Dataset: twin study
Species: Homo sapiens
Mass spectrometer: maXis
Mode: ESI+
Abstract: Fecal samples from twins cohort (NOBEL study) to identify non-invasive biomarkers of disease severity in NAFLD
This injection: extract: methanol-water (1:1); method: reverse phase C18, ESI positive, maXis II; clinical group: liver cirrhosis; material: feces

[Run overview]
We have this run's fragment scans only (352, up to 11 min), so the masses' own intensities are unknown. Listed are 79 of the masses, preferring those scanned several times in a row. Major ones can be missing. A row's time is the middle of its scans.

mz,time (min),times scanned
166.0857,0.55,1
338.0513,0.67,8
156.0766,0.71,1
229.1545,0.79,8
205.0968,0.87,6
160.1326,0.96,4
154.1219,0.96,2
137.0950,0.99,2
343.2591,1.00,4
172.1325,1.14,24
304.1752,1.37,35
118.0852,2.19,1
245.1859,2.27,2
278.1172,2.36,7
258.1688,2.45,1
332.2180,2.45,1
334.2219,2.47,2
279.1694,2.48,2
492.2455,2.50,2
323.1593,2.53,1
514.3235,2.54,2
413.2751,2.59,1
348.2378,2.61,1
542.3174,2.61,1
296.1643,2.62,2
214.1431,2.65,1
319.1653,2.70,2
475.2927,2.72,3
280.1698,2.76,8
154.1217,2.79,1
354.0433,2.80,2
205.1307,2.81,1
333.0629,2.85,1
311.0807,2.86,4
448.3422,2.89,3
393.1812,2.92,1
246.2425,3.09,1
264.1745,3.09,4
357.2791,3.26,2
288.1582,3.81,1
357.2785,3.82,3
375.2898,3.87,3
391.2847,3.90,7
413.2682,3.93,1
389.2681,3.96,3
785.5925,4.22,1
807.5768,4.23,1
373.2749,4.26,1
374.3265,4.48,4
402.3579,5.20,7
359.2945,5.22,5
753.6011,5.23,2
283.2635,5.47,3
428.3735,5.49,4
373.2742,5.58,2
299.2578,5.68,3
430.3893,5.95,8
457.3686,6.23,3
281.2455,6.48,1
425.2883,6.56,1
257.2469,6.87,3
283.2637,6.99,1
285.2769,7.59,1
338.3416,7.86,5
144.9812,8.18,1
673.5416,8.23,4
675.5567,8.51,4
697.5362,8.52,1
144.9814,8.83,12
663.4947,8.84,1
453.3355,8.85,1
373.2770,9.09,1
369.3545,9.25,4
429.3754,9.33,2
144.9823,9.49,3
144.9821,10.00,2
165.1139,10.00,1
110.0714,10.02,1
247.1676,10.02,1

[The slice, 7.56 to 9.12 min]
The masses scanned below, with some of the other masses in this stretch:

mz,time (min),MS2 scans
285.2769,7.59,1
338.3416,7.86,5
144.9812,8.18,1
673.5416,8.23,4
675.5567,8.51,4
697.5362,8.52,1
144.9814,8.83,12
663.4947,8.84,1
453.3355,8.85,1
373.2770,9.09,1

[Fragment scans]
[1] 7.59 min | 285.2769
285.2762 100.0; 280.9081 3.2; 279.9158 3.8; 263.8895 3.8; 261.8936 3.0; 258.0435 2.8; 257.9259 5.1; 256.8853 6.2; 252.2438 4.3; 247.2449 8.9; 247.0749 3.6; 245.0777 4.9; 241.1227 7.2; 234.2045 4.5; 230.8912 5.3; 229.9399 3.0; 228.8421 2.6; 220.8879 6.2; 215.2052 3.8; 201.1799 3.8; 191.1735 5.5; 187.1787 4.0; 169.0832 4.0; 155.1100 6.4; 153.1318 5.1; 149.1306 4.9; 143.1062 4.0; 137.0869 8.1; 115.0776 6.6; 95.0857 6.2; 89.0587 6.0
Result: Tentative composition C18H37O2+. A better scan would help confirm this.

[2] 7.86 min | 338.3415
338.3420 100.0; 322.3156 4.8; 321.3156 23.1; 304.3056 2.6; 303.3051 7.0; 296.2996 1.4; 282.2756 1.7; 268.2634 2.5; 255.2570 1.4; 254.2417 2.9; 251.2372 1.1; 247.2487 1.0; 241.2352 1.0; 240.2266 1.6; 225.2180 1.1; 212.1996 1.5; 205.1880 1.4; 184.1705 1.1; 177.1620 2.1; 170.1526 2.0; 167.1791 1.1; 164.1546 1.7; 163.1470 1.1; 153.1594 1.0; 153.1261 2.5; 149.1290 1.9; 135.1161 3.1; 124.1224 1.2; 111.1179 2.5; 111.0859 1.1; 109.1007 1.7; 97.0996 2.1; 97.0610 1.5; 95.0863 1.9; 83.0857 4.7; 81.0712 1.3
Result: Tentatively the lipid FA 22:1 amide (C22H43NO, [M+H]+).
Fragment ions: 83.0857 = C6H11+; 109.1007 = C8H13+; 135.1161 = C10H15+; 153.1261 = C10H17O+; 163.1470 = C12H19+; 167.1791 = C12H23+; 170.1526 = C10H20NO+; 177.1620 = C13H21+; 212.1996 = C13H26NO+; 251.2372 = C17H31O+; 268.2634 = C17H34NO+; 303.3051 = C22H39+; 321.3156 = C22H41O+; 338.3420 = precursor

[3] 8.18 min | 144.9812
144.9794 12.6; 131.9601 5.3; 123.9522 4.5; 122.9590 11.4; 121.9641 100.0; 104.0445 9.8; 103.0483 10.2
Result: Tentative composition C2H7ClO3P+. A better scan would help confirm this. Some main peaks are unassigned, so the spectrum may be mixed.

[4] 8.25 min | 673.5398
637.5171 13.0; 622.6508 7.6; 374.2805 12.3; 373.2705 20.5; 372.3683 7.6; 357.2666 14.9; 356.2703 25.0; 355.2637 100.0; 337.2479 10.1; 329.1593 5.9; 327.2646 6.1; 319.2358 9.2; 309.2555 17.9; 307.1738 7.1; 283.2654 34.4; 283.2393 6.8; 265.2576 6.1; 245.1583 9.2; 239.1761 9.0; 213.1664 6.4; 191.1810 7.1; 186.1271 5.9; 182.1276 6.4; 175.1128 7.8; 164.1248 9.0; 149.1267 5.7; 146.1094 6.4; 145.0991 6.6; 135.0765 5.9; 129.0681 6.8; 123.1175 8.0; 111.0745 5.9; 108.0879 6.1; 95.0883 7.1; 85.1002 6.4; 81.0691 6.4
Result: Likely CCCCCCCCC=CCCCCCCCC(=O)OC1CCC2(C)C(C1)CC(O)C1C2CC(O)C2(C)C(C(C)CCC(=O)O)CCC12 or a close isomer (C42H72O6, [M+H]+). Likely class: Steroids and steroid derivatives.
Fragment ions: 81.0691 = C6H9+; 85.1002 = C6H13+; 283.2393 = C21H31+; 309.2555 = C23H33+; 355.2637 = C24H35O2+; 356.2703 = C24H36O2+•; 373.2705 = C24H37O3+; 374.2805 = C24H38O3+•; 637.5171 = C42H69O4+
Chance of each structure for C42H72O6 [M+H]+: CCCCCCCCC=CCCCCCCCC(=O)OC1CCC2(C)C(C1)CC(O)C1C2CC(O)C2(C)C(C(C)CCC(=O)O)CCC12 (0.15); none of these (0.85)

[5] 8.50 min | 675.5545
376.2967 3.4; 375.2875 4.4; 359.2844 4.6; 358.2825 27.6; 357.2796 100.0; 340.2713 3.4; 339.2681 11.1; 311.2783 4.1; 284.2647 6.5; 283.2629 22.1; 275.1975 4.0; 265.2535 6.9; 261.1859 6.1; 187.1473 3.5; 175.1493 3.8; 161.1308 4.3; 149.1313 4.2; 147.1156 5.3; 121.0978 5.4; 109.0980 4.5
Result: Tentative composition C42H75O6+. A better scan would help confirm this.
Fragment ions: 147.1156 = C11H15+; 149.1313 = C11H17+; 283.2629 = C18H35O2+; 339.2681 = C24H35O+; 357.2796 = C24H37O2+; 375.2875 = C24H39O3+

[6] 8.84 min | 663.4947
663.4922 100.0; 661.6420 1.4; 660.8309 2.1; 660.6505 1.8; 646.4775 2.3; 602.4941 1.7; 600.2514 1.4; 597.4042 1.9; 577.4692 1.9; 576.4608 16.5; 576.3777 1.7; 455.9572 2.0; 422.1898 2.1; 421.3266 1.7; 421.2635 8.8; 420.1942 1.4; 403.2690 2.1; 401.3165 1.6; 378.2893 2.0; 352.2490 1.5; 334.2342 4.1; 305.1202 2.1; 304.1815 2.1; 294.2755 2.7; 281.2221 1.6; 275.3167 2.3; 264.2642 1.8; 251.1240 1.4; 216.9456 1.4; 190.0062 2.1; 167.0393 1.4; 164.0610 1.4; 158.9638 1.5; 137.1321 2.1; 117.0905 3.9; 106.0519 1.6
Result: Ion C36H68N2NaO7+, likely [M+Na]+ of C36H68N2O7; structure open. Likely class: Carboxylic acids and derivatives. A better scan would help confirm this.
Fragment ions: 117.0905 = C6H13O2+; 137.1321 = C10H17+; 264.2642 = C16H35NNa+; 294.2755 = C17H37NNaO+; 304.1815 = C22H24O+•; 334.2342 = C18H33NNaO3+; 403.2690 = C21H39O7+; 421.2635 = C21H38N2NaO5+; 663.4922 = precursor
Chance of each structure for C36H68N2O7 [M+Na]+: CC(C)CCCCCCCCCCCC(=O)OC(CCCCCCCCCCC(C)C)CC(=O)NCC(=O)NC(CO)C(=O)O (0.27); Topostin D (D640), CCCCCCCCCCCCCC(CC(=O)NCC(=O)NC(CO)C(=O)O)OC(=O)CCCCCCCCCCCC(C)C (0.09); NAGlySer 15:0/16:0, CCCCCCCCCCCCCCC(=O)OC(CCCCCCCC)CCCCCCC(=O)NCC(=O)NC(CO)C(=O)O (0.03); none of these (0.61)

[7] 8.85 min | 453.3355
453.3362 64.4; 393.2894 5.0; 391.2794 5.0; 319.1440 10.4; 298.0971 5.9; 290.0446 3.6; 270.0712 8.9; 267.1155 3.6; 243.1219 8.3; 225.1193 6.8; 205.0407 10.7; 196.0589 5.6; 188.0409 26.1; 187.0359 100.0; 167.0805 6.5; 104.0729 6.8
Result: Tentative composition C30H45O3+. A better scan would help confirm this. Some main peaks are unassigned, so the spectrum may be mixed.

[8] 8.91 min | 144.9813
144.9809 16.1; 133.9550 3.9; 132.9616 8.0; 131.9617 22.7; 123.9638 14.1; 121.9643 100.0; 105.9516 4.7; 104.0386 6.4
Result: Reads as inorganic or metal-containing ion.

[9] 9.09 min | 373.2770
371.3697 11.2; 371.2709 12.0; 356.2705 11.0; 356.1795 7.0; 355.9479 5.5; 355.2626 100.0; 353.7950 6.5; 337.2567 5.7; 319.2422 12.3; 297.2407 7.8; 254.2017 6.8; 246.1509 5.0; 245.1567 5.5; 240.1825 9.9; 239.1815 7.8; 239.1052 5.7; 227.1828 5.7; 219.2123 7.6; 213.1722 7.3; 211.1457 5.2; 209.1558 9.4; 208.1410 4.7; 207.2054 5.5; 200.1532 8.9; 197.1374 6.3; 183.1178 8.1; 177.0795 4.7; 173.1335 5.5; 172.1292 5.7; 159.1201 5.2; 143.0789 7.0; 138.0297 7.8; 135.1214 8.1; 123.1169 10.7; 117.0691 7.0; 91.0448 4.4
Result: Low-mass fragments fit 123.1169 C9H15+, 117.0691 C9H9+. No formula scored well. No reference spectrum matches.

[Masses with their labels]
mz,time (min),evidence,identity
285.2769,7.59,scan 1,tentatively C18H37O2+
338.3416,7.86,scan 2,"tentatively FA 22:1 amide, C22H43NO [M+H]+, usually a lab contaminant"
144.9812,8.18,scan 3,tentatively C2H7ClO3P+ (the spectrum may be mixed)
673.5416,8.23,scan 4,"likely CCCCCCCCC=CCCCCCCCC(=O)OC1CCC2(C)C(C1)CC(O)C1C2CC(O)C2(C)C(C(C)CCC(=O)O)CCC12 or an isomer, C42H72O6 [M+H]+"
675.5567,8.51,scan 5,tentatively C42H75O6+
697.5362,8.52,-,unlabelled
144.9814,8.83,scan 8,probably an inorganic or metal-containing ion
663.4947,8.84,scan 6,probably C36H68N2O7 [M+Na]+
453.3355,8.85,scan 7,tentatively C30H45O3+ (the spectrum may be mixed)
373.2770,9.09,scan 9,unlabelled